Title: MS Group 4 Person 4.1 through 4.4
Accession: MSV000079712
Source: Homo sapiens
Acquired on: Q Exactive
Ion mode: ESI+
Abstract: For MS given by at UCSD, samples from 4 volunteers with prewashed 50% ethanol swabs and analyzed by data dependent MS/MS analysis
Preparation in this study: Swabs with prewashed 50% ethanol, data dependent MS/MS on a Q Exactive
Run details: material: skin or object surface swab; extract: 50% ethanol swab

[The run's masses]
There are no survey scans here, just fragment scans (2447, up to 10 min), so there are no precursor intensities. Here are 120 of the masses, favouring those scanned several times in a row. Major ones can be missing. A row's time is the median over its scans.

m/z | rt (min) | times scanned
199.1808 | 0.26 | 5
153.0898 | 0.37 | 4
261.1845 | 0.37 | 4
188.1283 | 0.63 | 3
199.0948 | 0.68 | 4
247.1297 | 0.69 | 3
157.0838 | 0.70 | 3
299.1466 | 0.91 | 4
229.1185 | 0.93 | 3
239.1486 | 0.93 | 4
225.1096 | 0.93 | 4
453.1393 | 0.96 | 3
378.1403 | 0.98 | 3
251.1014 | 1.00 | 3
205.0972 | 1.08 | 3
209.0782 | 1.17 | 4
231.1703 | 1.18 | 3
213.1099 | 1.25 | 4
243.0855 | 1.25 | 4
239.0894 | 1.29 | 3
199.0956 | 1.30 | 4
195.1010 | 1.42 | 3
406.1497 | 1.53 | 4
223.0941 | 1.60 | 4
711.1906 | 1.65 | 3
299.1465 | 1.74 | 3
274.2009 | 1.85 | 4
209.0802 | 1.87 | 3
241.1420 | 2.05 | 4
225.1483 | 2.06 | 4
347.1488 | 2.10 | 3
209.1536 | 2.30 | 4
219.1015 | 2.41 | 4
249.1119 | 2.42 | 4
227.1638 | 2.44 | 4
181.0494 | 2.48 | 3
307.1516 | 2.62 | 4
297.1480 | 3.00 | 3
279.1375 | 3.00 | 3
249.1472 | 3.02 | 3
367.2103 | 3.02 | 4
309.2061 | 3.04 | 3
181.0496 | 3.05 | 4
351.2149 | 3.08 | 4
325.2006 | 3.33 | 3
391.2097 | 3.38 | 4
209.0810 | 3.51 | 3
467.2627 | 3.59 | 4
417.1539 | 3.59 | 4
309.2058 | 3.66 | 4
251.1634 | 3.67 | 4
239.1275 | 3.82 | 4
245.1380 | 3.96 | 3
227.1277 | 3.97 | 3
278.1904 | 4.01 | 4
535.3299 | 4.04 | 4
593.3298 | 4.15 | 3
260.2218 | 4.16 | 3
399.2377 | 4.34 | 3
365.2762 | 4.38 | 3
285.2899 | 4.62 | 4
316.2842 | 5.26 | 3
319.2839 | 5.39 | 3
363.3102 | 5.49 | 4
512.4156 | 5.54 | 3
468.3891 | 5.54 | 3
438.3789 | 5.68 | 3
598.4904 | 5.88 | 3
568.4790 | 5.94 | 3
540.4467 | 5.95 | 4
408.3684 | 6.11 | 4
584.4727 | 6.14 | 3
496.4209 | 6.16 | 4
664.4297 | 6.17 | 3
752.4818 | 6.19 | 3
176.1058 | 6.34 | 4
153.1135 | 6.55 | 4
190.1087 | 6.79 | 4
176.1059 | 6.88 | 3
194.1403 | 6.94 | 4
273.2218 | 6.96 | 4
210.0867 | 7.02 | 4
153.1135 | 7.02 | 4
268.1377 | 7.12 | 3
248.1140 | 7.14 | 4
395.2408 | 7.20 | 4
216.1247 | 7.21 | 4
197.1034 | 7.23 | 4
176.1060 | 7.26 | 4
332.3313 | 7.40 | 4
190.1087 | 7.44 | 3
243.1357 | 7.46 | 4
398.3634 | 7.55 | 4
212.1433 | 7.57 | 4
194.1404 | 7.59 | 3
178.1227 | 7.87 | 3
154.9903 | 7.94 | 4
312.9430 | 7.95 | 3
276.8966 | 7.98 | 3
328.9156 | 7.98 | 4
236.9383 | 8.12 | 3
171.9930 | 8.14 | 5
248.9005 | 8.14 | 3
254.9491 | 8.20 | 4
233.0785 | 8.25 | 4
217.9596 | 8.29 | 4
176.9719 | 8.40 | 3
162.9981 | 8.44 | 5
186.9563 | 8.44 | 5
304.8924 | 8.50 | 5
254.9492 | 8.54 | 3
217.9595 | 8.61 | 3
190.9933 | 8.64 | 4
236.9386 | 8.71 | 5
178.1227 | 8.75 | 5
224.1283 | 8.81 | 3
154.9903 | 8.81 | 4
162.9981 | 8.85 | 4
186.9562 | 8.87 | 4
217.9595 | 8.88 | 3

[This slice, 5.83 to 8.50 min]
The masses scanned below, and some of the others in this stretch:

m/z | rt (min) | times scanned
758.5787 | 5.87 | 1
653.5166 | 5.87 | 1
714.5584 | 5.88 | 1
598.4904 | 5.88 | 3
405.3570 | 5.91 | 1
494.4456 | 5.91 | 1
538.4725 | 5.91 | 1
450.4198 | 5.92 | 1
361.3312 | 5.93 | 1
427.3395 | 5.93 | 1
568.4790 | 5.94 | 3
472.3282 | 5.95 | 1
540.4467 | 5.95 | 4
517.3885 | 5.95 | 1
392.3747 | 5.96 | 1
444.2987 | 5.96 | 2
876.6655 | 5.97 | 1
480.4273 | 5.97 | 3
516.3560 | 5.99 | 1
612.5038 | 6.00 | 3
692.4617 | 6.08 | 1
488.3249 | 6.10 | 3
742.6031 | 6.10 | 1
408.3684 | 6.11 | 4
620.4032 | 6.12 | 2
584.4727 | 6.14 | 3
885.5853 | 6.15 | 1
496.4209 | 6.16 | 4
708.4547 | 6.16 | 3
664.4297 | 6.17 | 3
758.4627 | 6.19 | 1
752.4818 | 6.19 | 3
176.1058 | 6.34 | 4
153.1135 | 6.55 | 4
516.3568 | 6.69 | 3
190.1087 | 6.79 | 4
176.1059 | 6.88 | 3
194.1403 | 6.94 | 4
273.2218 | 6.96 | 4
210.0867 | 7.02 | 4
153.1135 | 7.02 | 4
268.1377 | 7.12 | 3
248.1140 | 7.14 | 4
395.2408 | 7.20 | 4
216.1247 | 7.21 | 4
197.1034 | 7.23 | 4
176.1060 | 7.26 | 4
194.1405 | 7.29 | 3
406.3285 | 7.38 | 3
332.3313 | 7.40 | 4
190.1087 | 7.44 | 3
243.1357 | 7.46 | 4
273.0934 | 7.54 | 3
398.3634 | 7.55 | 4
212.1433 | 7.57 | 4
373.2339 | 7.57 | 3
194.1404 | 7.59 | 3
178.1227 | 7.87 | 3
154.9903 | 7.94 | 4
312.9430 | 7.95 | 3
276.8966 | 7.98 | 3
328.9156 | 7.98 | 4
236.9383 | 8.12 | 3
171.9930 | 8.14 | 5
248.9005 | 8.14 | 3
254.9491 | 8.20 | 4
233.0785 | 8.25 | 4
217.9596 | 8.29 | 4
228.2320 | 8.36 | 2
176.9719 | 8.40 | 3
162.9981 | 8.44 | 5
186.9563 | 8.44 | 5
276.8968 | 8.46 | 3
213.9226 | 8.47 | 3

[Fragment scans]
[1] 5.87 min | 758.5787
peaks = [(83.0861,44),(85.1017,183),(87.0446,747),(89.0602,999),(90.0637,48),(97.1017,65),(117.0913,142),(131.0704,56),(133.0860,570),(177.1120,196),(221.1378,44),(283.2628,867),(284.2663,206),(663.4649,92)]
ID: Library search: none. Formula candidates: C42H80NO10+ 0.43. By mass alone: 133.0860 C6H13O3+, 131.0704 C6H11O3+, 117.0913 C6H13O2+, 97.1017 C7H13+, 89.0602 C4H9O2+, 87.0446 C4H7O2+, 85.1017 C6H13+.

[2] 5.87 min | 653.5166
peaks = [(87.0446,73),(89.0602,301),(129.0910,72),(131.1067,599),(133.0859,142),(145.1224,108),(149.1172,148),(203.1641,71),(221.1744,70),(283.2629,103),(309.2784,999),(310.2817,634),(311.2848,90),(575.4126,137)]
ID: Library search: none. Formula: undetermined. By mass alone: 149.1172 C7H17O3+, 145.1224 C8H17O2+, 133.0859 C6H13O3+, 131.1067 C7H15O2+, 129.0910 C7H13O2+, 89.0602 C4H9O2+, 87.0446 C4H7O2+.

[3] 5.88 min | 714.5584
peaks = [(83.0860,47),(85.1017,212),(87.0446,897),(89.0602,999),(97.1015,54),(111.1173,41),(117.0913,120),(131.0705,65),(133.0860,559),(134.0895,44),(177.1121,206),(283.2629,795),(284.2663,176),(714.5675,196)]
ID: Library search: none. Formula: undetermined. By mass alone: 133.0860 C6H13O3+, 131.0705 C6H11O3+, 117.0913 C6H13O2+, 97.1015 C7H13+, 89.0602 C4H9O2+, 87.0446 C4H7O2+, 85.1017 C6H13+.

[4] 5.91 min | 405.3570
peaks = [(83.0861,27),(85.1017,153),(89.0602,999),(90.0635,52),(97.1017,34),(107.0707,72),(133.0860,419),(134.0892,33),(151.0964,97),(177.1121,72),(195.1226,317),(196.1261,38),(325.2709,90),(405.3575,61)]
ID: [M+H]+ of C23H48O5; a weak lead is 2-[2-[2-(2-pentadecoxyethoxy)ethoxy]ethoxy]ethanol, CCCCCCCCCCCCCCCOCCOCCOCCOCCO or something close to it. Class: Organooxygen compounds.
Annotated peaks:
m/z 85.1017 C6H13+
m/z 107.0707 C4H11O3+
m/z 151.0964 C6H15O4+
m/z 195.1226 C8H19O5+
m/z 405.3575 C23H49O5+ (precursor)

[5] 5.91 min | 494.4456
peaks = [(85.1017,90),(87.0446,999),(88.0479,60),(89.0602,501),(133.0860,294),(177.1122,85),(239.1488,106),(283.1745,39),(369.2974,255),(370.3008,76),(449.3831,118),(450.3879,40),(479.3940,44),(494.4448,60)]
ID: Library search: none. Formula: undetermined. By mass alone: 133.0860 C6H13O3+, 89.0602 C4H9O2+, 87.0446 C4H7O2+, 85.1017 C6H13+.

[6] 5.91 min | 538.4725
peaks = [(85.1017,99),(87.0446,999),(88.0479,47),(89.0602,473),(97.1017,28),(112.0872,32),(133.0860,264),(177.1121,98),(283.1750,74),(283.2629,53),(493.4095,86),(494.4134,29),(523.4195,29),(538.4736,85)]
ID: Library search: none. Formula: undetermined. By mass alone: 133.0860 C6H13O3+, 89.0602 C4H9O2+, 87.0446 C4H7O2+, 85.1017 C6H13+.

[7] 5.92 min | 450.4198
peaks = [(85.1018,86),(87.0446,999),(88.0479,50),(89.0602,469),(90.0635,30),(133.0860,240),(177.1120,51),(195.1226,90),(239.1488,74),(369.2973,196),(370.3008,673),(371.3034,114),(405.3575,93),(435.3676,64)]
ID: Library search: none. Formula: undetermined. By mass alone: 133.0860 C6H13O3+, 89.0602 C4H9O2+, 87.0446 C4H7O2+, 85.1018 C6H13+.

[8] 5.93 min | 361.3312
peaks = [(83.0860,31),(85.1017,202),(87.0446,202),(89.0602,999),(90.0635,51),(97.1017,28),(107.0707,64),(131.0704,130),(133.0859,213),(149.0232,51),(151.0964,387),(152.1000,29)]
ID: [M+H]+ of C21H44O4; a weak lead is 2-[2-(2-pentadecoxyethoxy)ethoxy]ethanol, CCCCCCCCCCCCCCCOCCOCCOCCO or something close to it. Class: Organooxygen compounds.
Annotated peaks:
m/z 85.1017 C6H13+
m/z 87.0446 C4H7O2+
m/z 107.0707 C4H11O3+
m/z 131.0704 C6H11O3+
m/z 151.0964 C6H15O4+

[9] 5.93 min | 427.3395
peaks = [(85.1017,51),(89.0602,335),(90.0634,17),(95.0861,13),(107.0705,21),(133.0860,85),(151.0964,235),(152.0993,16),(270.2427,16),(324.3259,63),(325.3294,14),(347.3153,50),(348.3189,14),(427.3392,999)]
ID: Comes out with scan 4, and the two masses fit one molecule, C23H48O5, as [M+H]+ there and [M+Na]+ here. So this ion is probably C23H48NaO5+.
Annotated peaks:
m/z 85.1017 C6H13+
m/z 107.0705 C4H11O3+
m/z 151.0964 C6H15O4+
m/z 347.3153 C20H43O4+ (C3H5NaO lost)
m/z 427.3392 C23H48NaO5+ (precursor)

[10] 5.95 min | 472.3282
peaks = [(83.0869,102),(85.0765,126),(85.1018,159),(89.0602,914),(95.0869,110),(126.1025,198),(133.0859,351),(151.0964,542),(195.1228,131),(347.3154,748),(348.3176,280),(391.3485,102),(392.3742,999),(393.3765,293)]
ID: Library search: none. Formula: undetermined. By mass alone: 133.0859 C6H13O3+, 126.1025 C6H12N3+, 89.0602 C4H9O2+, 85.1018 C6H13+, 85.0765 C4H9N2+.

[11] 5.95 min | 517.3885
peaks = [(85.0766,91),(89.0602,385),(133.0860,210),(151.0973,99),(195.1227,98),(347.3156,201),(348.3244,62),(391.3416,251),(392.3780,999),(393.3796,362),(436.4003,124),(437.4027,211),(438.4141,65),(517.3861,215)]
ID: Ion formula probably C32H53O5+. The call may need more than this one scan. Some main peaks are unassigned, so the spectrum may be mixed.

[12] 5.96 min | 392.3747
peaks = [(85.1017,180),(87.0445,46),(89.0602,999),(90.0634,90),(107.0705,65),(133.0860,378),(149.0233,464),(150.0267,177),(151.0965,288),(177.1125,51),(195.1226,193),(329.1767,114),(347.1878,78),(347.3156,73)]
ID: Likely formula C22H46O4 ([M+NH4]+, ion C22H50NO4+).
Possible structures for C22H46O4 [M+NH4]+ (probability):
2-[2-(2-hexadecoxyethoxy)ethoxy]ethanol, CCCCCCCCCCCCCCCCOCCOCCOCCO (27%)
other (73%)
Annotated peaks:
m/z 85.1017 C6H13+
m/z 87.0445 C4H7O2+
m/z 107.0705 C4H11O3+
m/z 151.0965 C6H15O4+
m/z 347.3156 C20H43O4+ (C2H7N lost)

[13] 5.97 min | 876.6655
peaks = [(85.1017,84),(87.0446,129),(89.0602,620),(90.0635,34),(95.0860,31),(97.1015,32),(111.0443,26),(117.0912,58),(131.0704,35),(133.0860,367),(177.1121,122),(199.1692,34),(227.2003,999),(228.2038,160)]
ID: [M+NH4]+ of C44H90O15; a weak lead is CCCCCCCCCCCCCCCCOCCOCCOCCOCCOCCOCCOCCOCCOCCOCCOCCOCCOCCOCCO or something close to it. Class: Organooxygen compounds.
Possible structures for C44H90O15 [M+NH4]+ (probability):
CCCCCCCCCCCCCCCCOCCOCCOCCOCCOCCOCCOCCOCCOCCOCCOCCOCCOCCOCCO (43%)
other (57%)
Annotated peaks:
m/z 85.1017 C6H13+
m/z 87.0446 C4H7O2+
m/z 89.0602 C4H9O2+
m/z 117.0912 C6H13O2+
m/z 133.0860 C6H13O3+
m/z 177.1121 C8H17O4+
m/z 227.2003 C14H27O2+

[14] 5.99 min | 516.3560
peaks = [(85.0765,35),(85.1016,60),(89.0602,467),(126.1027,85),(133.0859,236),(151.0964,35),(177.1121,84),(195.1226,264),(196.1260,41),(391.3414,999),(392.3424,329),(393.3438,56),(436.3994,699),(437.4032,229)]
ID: Ion formula probably C24H54NO8S+. The call may need more than this one scan.
Annotated peaks:
m/z 85.1016 C6H13+
m/z 89.0602 C4H9O2+
m/z 133.0859 C6H13O3+
m/z 177.1121 C8H17O4+
m/z 195.1226 C8H19O5+
m/z 391.3414 C22H47O5+

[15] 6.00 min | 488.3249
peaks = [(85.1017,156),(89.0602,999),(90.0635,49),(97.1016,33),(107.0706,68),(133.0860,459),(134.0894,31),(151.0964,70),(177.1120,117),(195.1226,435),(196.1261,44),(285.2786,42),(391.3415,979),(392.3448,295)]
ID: Likely CCCCCCCCCCCCCCOCCOCCOCCOCCOS(=O)(=O)O or a close isomer (C22H46O8S, [M+NH4]+). Class: Organic sulfuric acids and derivatives.
Annotated peaks:
m/z 85.1017 C6H13+
m/z 89.0602 C4H9O2+
m/z 107.0706 C4H11O3+
m/z 133.0860 C6H13O3+
m/z 151.0964 C6H15O4+
m/z 177.1120 C8H17O4+
m/z 195.1226 C8H19O5+
m/z 285.2786 C18H37O2+
m/z 391.3415 C22H47O5+ (H3NO3S lost)

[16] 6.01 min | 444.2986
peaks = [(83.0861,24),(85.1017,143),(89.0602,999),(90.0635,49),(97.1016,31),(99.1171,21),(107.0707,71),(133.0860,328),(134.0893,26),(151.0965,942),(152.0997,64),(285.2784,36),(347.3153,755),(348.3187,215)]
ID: Likely 2-[2-(2-tetradecoxyethoxy)ethoxy]ethyl hydrogen sulfate, CCCCCCCCCCCCCCOCCOCCOCCOS(=O)(=O)O or a close isomer (C20H42O7S, [M+NH4]+). Class: Organic sulfuric acids and derivatives.
Annotated peaks:
m/z 85.1017 C6H13+
m/z 89.0602 C4H9O2+
m/z 107.0707 C4H11O3+
m/z 133.0860 C6H13O3+
m/z 151.0965 C6H15O4+
m/z 347.3153 C20H43O4+ (H3NO3S lost)

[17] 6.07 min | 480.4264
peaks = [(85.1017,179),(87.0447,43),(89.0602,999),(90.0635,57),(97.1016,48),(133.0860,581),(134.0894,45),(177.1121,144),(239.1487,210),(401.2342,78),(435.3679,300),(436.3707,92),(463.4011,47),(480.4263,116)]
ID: [M+NH4]+ of C26H54O6; a weak lead is 2-[2-[2-[2-(2-hexadecoxyethoxy)ethoxy]ethoxy]ethoxy]ethanol, CCCCCCCCCCCCCCCCOCCOCCOCCOCCOCCO or something close to it.
Possible structures for C26H54O6 [M+NH4]+ (probability):
2-[2-[2-[2-(2-hexadecoxyethoxy)ethoxy]ethoxy]ethoxy]ethanol, CCCCCCCCCCCCCCCCOCCOCCOCCOCCOCCO (44%)
other (56%)
Annotated peaks:
m/z 85.1017 C6H13+
m/z 87.0447 C4H7O2+
m/z 97.1016 C7H13+
m/z 239.1487 C10H23O6+
m/z 435.3679 C24H51O6+ (C2H7N lost)
m/z 463.4011 C26H55O6+ (NH3 lost)
m/z 480.4263 C26H58NO6+ (precursor)

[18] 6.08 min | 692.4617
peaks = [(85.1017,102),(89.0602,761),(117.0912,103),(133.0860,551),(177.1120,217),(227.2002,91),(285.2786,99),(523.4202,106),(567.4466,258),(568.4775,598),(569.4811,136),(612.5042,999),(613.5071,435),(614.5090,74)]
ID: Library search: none. Formula: undetermined. Mass differences fit SO3 to 612.5042. By mass alone: 133.0860 C6H13O3+, 117.0912 C6H13O2+, 89.0602 C4H9O2+, 85.1017 C6H13+.

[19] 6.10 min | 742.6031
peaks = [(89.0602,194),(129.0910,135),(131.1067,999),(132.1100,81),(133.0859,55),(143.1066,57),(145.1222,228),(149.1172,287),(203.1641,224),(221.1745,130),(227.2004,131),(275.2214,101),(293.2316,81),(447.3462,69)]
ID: Likely formula C39H80O11 ([M+NH4]+, ion C39H84NO11+). Class: Organooxygen compounds. A better scan would help confirm this.
Annotated peaks:
m/z 129.0910 C7H13O2+
m/z 131.1067 C7H15O2+
m/z 143.1066 C8H15O2+
m/z 145.1222 C8H17O2+
m/z 149.1172 C7H17O3+
m/z 203.1641 C11H23O3+
m/z 221.1745 C11H25O4+
m/z 227.2004 C14H27O2+
m/z 275.2214 C15H31O4+
m/z 293.2316 C15H33O5+

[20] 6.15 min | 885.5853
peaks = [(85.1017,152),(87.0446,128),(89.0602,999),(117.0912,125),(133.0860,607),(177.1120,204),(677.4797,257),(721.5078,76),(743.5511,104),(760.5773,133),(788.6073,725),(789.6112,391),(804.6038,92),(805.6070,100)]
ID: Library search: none. Formula: undetermined. By mass alone: 133.0860 C6H13O3+, 117.0912 C6H13O2+, 89.0602 C4H9O2+, 87.0446 C4H7O2+, 85.1017 C6H13+.

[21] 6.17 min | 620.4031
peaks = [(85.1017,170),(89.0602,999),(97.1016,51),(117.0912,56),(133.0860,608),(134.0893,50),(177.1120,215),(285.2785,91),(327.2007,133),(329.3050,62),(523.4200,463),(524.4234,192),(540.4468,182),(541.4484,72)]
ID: Likely CCCCCCCCCCCCCCOCCOCCOCCOCCOCCOCCOCCOS(=O)(=O)O or a close isomer (C28H58O11S, [M+NH4]+). Class: Organic sulfuric acids and derivatives.
Annotated peaks:
m/z 85.1017 C6H13+
m/z 89.0602 C4H9O2+
m/z 97.1016 C7H13+
m/z 117.0912 C6H13O2+
m/z 133.0860 C6H13O3+
m/z 177.1120 C8H17O4+
m/z 285.2785 C18H37O2+
m/z 327.2007 C14H31O8+
m/z 329.3050 C20H41O3+
m/z 523.4200 C28H59O8+ (H3NO3S lost)

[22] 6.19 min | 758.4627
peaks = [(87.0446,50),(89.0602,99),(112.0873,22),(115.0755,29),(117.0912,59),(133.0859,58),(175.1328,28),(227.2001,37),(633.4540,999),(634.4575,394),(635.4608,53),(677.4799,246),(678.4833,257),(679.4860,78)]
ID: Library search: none. Formula: undetermined. By mass alone: 133.0859 C6H13O3+, 117.0912 C6H13O2+, 89.0602 C4H9O2+.

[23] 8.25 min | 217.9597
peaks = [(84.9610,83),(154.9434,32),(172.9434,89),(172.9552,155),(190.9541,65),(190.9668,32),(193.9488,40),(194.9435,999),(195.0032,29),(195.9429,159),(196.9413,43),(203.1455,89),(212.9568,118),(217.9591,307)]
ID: Likely inorganic or metal-containing ion.

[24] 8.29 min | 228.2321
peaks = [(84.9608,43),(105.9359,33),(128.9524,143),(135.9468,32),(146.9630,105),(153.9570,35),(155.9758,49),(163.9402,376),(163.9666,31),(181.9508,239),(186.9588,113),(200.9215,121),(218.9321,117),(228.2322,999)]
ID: Likely inorganic or metal-containing ion.

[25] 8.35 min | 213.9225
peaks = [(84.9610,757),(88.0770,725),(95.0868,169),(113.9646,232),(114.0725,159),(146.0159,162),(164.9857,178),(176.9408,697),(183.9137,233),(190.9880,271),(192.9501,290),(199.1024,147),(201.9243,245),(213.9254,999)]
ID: Likely inorganic or metal-containing ion.

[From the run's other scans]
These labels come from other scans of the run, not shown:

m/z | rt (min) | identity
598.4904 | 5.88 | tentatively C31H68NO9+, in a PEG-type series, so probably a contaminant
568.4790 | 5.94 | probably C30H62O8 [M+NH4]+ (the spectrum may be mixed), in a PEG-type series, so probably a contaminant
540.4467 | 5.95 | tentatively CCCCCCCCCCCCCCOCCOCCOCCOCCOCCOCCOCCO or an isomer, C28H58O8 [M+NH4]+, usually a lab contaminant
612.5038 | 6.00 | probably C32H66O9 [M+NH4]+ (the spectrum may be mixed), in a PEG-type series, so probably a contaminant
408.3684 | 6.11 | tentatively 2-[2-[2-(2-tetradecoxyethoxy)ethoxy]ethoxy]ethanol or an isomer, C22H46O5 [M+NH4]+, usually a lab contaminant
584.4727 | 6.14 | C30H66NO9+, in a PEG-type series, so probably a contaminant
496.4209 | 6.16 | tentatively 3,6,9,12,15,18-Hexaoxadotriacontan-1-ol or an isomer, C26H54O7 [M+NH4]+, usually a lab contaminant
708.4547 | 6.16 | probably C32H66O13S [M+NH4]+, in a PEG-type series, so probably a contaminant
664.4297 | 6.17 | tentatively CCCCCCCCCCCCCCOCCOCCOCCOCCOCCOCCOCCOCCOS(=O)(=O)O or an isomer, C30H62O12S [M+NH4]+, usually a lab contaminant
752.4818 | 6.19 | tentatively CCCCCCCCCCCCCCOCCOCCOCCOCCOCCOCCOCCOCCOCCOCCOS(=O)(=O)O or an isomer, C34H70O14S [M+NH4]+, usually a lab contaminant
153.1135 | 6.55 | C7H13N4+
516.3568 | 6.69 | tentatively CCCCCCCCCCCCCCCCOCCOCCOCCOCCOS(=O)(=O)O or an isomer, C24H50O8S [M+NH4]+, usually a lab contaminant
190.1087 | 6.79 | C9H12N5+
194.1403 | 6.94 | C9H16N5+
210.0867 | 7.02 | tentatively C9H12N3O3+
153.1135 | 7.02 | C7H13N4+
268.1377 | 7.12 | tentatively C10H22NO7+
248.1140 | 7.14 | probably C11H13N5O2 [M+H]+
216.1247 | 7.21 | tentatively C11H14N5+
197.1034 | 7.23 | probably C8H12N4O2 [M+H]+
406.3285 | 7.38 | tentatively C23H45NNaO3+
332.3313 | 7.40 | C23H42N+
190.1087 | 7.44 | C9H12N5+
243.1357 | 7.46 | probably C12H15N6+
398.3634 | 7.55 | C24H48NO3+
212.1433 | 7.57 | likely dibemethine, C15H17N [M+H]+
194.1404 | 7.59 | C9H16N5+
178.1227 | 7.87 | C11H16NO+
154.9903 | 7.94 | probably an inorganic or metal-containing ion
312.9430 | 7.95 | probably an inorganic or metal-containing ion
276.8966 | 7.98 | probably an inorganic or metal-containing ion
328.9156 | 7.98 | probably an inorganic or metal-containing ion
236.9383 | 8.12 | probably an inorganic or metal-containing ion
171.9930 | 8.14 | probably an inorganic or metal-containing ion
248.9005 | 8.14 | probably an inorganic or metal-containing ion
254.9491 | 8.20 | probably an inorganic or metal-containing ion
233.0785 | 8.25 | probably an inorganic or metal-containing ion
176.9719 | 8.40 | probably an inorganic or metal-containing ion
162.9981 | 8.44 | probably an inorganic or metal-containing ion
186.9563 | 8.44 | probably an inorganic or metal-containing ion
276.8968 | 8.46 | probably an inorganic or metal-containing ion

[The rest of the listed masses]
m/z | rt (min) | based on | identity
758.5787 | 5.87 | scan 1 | unassigned
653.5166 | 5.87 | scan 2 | unassigned
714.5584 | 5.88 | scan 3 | unassigned
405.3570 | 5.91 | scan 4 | tentatively 2-[2-[2-(2-pentadecoxyethoxy)ethoxy]ethoxy]ethanol or an isomer, C23H48O5 [M+H]+, usually a lab contaminant
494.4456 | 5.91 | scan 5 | unassigned
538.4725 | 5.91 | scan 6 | unassigned
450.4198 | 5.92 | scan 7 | unassigned
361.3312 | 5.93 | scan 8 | tentatively 2-[2-(2-pentadecoxyethoxy)ethoxy]ethanol or an isomer, C21H44O4 [M+H]+, usually a lab contaminant
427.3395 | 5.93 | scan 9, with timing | probably [M+Na]+ of the molecule that gives 405.3570 (C23H48O5), usually a lab contaminant
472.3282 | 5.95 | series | probably an ethoxylated polymer, in a series with steps of C2H4O
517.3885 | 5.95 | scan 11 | tentatively C32H53O5+ (the spectrum may be mixed)
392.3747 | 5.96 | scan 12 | probably C22H46O4 [M+NH4]+, in a PEG-type series, so probably a contaminant
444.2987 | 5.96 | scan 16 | likely 2-[2-(2-tetradecoxyethoxy)ethoxy]ethyl hydrogen sulfate or an isomer, C20H42O7S [M+NH4]+, usually a lab contaminant
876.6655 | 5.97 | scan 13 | tentatively CCCCCCCCCCCCCCCCOCCOCCOCCOCCOCCOCCOCCOCCOCCOCCOCCOCCOCCOCCO or an isomer, C44H90O15 [M+NH4]+, usually a lab contaminant
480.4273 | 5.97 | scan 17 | tentatively 2-[2-[2-[2-(2-hexadecoxyethoxy)ethoxy]ethoxy]ethoxy]ethanol or an isomer, C26H54O6 [M+NH4]+, usually a lab contaminant
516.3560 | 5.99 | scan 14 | tentatively C24H54NO8S+, in a PEG-type series, so probably a contaminant
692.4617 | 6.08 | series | probably an ethoxylated polymer, in a series with steps of C2H4O
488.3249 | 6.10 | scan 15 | likely CCCCCCCCCCCCCCOCCOCCOCCOCCOS(=O)(=O)O or an isomer, C22H46O8S [M+NH4]+, usually a lab contaminant
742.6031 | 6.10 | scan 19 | probably C39H80O11 [M+NH4]+
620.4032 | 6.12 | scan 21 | likely CCCCCCCCCCCCCCOCCOCCOCCOCCOCCOCCOCCOS(=O)(=O)O or an isomer, C28H58O11S [M+NH4]+, usually a lab contaminant
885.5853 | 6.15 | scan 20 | unassigned
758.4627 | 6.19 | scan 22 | unassigned
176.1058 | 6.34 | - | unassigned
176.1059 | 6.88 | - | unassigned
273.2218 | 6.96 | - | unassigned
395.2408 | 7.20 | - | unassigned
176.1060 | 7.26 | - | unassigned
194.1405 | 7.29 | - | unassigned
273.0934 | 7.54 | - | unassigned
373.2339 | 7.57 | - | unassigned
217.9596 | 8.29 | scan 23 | probably an inorganic or metal-containing ion
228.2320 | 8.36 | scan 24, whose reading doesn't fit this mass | unassigned
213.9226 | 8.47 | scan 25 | probably an inorganic or metal-containing ion

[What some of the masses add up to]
- At 5.91 min, 2 masses probably come from one molecule, tentatively 2-[2-[2-(2-pentadecoxyethoxy)ethoxy]ethoxy]ethanol or an isomer (C23H48O5), usually a lab contaminant: 405.3570 [M+H]+ and 427.3395 [M+Na]+.